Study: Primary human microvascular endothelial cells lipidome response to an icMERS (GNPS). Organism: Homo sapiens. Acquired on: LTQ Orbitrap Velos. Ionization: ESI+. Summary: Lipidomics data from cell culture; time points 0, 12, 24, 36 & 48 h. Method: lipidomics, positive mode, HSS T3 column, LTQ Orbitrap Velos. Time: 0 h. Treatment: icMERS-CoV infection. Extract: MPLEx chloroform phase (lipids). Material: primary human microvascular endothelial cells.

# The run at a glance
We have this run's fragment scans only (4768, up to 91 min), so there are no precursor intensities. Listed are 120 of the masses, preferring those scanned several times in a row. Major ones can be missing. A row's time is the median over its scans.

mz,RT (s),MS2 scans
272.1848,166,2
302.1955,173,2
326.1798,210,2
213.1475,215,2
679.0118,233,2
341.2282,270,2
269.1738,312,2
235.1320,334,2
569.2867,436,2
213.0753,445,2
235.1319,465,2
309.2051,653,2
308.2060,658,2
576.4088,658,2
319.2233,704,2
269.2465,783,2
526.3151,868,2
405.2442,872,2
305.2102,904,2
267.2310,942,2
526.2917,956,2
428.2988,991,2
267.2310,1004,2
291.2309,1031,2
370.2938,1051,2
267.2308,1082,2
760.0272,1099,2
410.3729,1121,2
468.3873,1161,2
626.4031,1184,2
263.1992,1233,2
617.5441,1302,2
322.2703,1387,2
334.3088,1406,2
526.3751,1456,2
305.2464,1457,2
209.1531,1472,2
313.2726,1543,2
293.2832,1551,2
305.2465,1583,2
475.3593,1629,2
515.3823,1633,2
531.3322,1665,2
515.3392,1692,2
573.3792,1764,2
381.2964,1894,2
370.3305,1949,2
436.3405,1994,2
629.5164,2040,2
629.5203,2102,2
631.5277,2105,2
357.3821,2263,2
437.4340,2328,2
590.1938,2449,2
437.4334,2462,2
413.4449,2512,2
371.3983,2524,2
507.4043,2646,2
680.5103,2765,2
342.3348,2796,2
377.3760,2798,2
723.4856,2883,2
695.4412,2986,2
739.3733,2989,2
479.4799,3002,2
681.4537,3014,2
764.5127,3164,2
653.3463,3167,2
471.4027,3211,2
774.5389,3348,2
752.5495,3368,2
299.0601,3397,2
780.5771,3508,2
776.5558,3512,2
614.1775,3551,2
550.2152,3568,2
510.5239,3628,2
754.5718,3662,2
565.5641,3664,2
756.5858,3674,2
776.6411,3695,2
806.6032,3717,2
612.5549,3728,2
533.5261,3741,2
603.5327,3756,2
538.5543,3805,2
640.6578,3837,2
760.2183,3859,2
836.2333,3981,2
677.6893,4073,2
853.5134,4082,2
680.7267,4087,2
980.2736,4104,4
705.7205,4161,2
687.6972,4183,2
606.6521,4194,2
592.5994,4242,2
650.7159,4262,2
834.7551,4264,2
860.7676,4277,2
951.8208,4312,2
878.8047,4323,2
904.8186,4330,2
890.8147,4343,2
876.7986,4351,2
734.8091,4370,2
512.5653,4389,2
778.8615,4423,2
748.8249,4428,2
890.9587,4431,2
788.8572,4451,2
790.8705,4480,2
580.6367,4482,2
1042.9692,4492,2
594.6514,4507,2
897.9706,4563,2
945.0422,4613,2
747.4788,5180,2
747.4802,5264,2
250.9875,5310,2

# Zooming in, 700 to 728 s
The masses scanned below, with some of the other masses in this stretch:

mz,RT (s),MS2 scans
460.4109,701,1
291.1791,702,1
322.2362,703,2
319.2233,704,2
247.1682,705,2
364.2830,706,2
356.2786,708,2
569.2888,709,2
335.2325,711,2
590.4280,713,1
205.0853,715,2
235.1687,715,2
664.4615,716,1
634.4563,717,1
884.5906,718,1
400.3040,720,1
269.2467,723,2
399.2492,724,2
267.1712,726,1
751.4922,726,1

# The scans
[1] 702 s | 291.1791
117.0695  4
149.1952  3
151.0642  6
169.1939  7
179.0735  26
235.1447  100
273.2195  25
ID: Ion formula probably C14H27O6+. Another ion of the same compound would help confirm this. Some main peaks are unassigned, so the spectrum may be mixed.

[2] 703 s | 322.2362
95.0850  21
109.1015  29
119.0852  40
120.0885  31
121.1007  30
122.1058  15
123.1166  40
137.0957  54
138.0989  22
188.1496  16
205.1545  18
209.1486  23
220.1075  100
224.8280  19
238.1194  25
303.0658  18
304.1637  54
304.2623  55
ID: Ion formula probably C19H32NO3+.

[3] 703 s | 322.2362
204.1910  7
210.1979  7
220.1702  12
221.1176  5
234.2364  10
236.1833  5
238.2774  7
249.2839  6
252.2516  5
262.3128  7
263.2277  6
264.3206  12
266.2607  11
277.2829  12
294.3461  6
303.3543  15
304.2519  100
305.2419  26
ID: Ion formula probably C19H32NO3+.

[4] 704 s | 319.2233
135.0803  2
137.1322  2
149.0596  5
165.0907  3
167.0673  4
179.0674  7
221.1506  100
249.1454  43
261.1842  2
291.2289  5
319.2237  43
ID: Ion formula probably C18H32NaO3+. A better scan would help confirm this. (p = 0.70).
Assigned peaks:
167.0673 = C7H12NaO3+
179.0674 = C8H12NaO3+
221.1506 = C12H22NaO2+ (C6H10O lost)
249.1454 = C13H22NaO3+ (C5H10 lost)
291.2289 = C17H32NaO2+ (CO lost)
319.2237 = C18H32NaO3+ precursor

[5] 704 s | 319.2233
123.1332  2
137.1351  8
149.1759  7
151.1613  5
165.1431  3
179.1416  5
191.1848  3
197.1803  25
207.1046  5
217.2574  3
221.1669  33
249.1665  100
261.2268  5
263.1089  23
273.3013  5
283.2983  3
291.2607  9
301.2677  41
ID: Ion formula probably C18H32NaO3+. A better scan would help confirm this. Some main peaks are unassigned, so the spectrum may be mixed.

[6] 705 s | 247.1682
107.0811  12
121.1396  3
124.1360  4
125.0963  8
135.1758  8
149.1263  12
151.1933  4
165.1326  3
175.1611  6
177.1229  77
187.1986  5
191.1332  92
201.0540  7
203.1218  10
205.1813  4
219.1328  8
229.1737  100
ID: Ion formula C16H23O2+; adduct and structure open. A better scan would help confirm this. Some main peaks are unassigned, so the spectrum may be mixed.

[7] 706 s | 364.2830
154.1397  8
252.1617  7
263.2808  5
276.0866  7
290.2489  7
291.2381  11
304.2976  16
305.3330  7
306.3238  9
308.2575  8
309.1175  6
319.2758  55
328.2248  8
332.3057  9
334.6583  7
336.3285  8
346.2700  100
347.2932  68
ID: Ion formula probably C22H38NO3+.

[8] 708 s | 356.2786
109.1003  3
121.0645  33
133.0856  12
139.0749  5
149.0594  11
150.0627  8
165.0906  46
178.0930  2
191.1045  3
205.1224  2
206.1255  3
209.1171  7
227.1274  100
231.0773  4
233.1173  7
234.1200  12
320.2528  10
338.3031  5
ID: [M+NH4]+ of C20H34O4; best candidate, uncertain: CC(C)(C)CC(C)(C)c1ccc(OCCOCCOCCO)cc1. (p = 0.50).
Assigned peaks:
121.0645 = C8H9O+
139.0749 = C8H11O2+
149.0594 = C9H9O2+
165.0906 = C10H13O2+
227.1274 = C12H19O4+
Possible structures for C20H34O4 [M+NH4]+ (probability):
CC(C)(C)CC(C)(C)c1ccc(OCCOCCOCCO)cc1: 0.50
CCCCCC(C)(C)c1ccc(OCCOCCOCCO)cc1: 0.06
other: 0.44

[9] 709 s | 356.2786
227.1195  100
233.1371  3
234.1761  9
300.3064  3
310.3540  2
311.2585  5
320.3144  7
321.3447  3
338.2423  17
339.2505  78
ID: Ion formula probably C20H38NO4+.

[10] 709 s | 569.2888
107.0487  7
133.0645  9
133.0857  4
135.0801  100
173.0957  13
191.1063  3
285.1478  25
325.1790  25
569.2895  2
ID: Tentatively CC(C)(c1ccc(O)cc1)c1ccc(OCC(O)COc2ccc(C(C)(C)c3ccc(OCC4CO4)cc3)cc2)cc1 or a related isomer (C36H40O6, [M+H]+). (p = 0.51). Likely class: Benzene and substituted derivatives.
Assigned peaks:
107.0487 = C7H7O+
133.0645 = C9H9O+
135.0801 = C9H11O+
173.0957 = C12H13O+
285.1478 = C18H21O3+
325.1790 = C21H25O3+
569.2895 = C36H41O6+ precursor

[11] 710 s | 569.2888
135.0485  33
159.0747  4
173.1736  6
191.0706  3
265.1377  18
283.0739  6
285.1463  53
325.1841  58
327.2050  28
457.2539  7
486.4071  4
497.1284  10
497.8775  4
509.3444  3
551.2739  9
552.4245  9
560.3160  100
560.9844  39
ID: Ion formula probably C36H41O6+. A better scan would help confirm this. Some main peaks are unassigned, so the spectrum may be mixed.

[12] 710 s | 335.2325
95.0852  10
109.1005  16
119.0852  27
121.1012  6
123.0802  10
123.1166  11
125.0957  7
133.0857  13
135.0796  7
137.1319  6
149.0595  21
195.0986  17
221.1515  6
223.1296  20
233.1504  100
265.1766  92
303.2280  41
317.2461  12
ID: Low-mass fragments fit 137.1319 C10H17+, 133.0857 C6H13O3+, 125.0957 C8H13O+, 123.1166 C9H15+, 123.0802 C8H11O+, 121.1012 C9H13+, 119.0852 C9H11+, 109.1005 C8H13+, 95.0852 C7H11+.

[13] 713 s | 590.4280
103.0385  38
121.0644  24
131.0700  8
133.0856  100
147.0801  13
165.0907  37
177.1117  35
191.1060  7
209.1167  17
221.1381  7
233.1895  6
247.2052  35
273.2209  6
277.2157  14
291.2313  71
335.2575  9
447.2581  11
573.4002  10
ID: Low-mass fragments fit 165.0907 C10H13O2+, 133.0856 C6H13O3+, 131.0700 C6H11O3+, 121.0644 C8H9O+, 103.0385 C4H7O3+.

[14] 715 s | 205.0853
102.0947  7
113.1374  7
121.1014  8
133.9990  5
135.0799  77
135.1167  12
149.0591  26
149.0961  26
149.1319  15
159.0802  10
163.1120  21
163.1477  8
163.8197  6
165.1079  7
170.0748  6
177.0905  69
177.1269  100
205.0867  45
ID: Ion formula probably C12H13O3+. (p = 0.71).
Assigned peaks:
121.1014 = C9H13+ (C3O3 lost)
135.0799 = C9H11O+ (C3H2O2 lost)
149.0591 = C9H9O2+ (C3H4O lost)
149.0961 = C10H13O+ (C2O2 lost)
159.0802 = C11H11O+ (CH2O2 lost)
177.0905 = C11H13O2+ (CO lost)
205.0867 = C12H13O3+ precursor

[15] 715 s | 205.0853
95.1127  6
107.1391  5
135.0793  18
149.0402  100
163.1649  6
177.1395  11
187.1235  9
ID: Ion formula probably C12H13O3+. A better scan would help confirm this. Some main peaks are unassigned, so the spectrum may be mixed.

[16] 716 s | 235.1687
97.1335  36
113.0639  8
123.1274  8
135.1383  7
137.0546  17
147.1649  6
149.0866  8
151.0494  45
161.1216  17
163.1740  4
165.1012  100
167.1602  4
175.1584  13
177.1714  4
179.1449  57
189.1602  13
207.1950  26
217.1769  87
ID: Ion formula C15H23O2+; adduct and structure open. A better scan would help confirm this. Some main peaks are unassigned, so the spectrum may be mixed.

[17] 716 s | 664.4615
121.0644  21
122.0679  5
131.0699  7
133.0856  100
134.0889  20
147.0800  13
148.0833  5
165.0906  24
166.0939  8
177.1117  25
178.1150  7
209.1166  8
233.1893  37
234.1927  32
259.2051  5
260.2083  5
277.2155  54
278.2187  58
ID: Tentatively Oxtoxynol-10, CC(C)(C)CC(C)(C)c1ccc(OCCOCCOCCOCCOCCOCCOCCOCCOCCOCCO)cc1 or a related isomer (C34H62O11, [M+NH4]+). (p = 0.51). Likely class: Benzene and substituted derivatives.
Assigned peaks:
121.0644 = C8H9O+
131.0699 = C6H11O3+
133.0856 = C6H13O3+
147.0800 = C10H11O+
165.0906 = C10H13O2+
177.1117 = C8H17O4+
209.1166 = C12H17O3+
233.1893 = C16H25O+
259.2051 = C18H27O+
277.2155 = C18H29O2+
Possible structures for C34H62O11 [M+NH4]+ (probability):
Oxtoxynol-10, CC(C)(C)CC(C)(C)c1ccc(OCCOCCOCCOCCOCCOCCOCCOCCOCCOCCO)cc1: 0.36
CCCCCCCCc1ccc(OCCOCCOCCOCCOCCOCCOCCOCCOCCOCCO)cc1: 0.08
CCCCCC(C)(C)c1ccc(OCCOCCOCCOCCOCCOCCOCCOCCOCCOCCO)cc1: 0.05
other: 0.51

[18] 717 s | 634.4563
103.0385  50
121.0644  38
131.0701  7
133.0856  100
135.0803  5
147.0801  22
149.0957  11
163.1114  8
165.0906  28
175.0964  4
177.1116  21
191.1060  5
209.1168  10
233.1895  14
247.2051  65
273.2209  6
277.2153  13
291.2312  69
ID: Low-mass fragments fit 163.1114 C11H15O+, 149.0957 C10H13O+, 133.0856 C6H13O3+, 131.0701 C6H11O3+, 121.0644 C8H9O+, 103.0385 C4H7O3+. Ranked ion formulas (unconfirmed): C37H65NO5P+ 0.25.

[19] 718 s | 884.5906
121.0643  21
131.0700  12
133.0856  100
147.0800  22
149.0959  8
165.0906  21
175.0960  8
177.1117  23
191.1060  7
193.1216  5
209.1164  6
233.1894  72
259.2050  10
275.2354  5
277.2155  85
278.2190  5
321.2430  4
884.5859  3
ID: Ion C44H86NO16+, likely [M+NH4]+ of C44H82O16; structure open. (p = 0.72).
Assigned peaks:
121.0643 = C8H9O+
131.0700 = C6H11O3+
133.0856 = C6H13O3+
147.0800 = C10H11O+
149.0959 = C10H13O+
165.0906 = C10H13O2+
175.0960 = C8H15O4+
177.1117 = C8H17O4+
191.1060 = C12H15O2+
193.1216 = C12H17O2+
209.1164 = C12H17O3+
233.1894 = C16H25O+
259.2050 = C18H27O+
275.2354 = C19H31O+
277.2155 = C18H29O2+
884.5859 = C44H86NO16+ precursor
Possible structures for C44H82O16 [M+NH4]+ (probability):
CC(C)(C)CC(C)(C)c1ccc(OCCOCCOCCOCCOCCOCCOCCOCCOCCOCCOCCOCCOCCOCCOCCO)cc1: 0.36
CCCCCCCCc1ccc(OCCOCCOCCOCCOCCOCCOCCOCCOCCOCCOCCOCCOCCOCCOCCO)cc1: 0.12
other: 0.52

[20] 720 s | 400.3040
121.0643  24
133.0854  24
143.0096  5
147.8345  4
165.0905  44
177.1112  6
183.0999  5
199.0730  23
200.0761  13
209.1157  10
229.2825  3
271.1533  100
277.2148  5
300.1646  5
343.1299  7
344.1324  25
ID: Tentatively Triton X-45(n=4), CC(C)(C)CC(C)(C)c1ccc(OCCOCCOCCOCCO)cc1 or a related isomer (C22H38O5, [M+NH4]+). (p = 0.51). Likely class: Benzene and substituted derivatives.
Assigned peaks:
121.0643 = C8H9O+
165.0905 = C10H13O2+
209.1157 = C12H17O3+
271.1533 = C14H23O5+
Possible structures for C22H38O5 [M+NH4]+ (probability):
Triton X-45(n=4), CC(C)(C)CC(C)(C)c1ccc(OCCOCCOCCOCCO)cc1: 0.41
CCCCCC(C)(C)c1ccc(OCCOCCOCCOCCO)cc1: 0.04
other: 0.55

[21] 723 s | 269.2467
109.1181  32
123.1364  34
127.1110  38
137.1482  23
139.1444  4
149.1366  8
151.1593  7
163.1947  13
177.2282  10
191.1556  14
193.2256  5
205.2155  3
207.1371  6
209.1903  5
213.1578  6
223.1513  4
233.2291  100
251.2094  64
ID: Ion formula C17H33O2+; adduct and structure open. A better scan would help confirm this. Some main peaks are unassigned, so the spectrum may be mixed.

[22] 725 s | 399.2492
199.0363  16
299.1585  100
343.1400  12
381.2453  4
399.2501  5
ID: Ion formula probably C23H36NaO4+. Some main peaks are unassigned, so the spectrum may be mixed.

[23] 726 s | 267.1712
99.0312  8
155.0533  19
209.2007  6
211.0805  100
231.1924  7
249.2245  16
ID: Ion formula probably C12H28O4P+. A better scan would help confirm this. Some main peaks are unassigned, so the spectrum may be mixed.

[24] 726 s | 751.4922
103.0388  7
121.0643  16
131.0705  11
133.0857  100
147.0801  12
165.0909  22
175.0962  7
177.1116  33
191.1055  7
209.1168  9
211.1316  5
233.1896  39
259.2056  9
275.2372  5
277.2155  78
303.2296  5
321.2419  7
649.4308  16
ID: Low-mass fragments fit 165.0909 C10H13O2+, 133.0857 C6H13O3+, 131.0705 C6H11O3+, 121.0643 C8H9O+, 103.0388 C4H7O3+.

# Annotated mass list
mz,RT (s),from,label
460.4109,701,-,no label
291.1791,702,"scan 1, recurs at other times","tentatively C14H27O6+ (the spectrum may be mixed) (perhaps background, or a peak's tail)"
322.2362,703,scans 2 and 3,tentatively C19H32NO3+
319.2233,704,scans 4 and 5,tentatively C18H32NaO3+
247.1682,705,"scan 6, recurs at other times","probably C16H23O2+ (the spectrum may be mixed) (perhaps background, or a peak's tail)"
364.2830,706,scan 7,tentatively C22H38NO3+
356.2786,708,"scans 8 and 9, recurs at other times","tentatively CC(C)(C)CC(C)(C)c1ccc(OCCOCCOCCO)cc1, C20H34O4 [M+NH4]+, usually a lab contaminant (perhaps background, or a peak's tail)"
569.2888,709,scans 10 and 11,"tentatively CC(C)(c1ccc(O)cc1)c1ccc(OCC(O)COc2ccc(C(C)(C)c3ccc(OCC4CO4)cc3)cc2)cc1 or an isomer, C36H40O6 [M+H]+, usually a lab contaminant"
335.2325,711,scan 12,no label
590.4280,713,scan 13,no label
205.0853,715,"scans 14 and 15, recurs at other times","tentatively C12H13O3+ (perhaps background, or a peak's tail)"
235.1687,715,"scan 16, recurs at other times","probably C15H23O2+ (the spectrum may be mixed) (perhaps background, or a peak's tail)"
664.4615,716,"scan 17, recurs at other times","tentatively Oxtoxynol-10 or an isomer, C34H62O11 [M+NH4]+, usually a lab contaminant (perhaps background, or a peak's tail)"
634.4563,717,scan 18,no label
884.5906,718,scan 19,probably C44H82O16 [M+NH4]+
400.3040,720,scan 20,"tentatively Triton X-45(n=4) or an isomer, C22H38O5 [M+NH4]+, usually a lab contaminant"
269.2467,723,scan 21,probably C17H33O2+ (the spectrum may be mixed)
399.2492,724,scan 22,tentatively C23H36NaO4+ (the spectrum may be mixed)
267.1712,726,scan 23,tentatively C12H28O4P+ (the spectrum may be mixed)
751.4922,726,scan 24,no label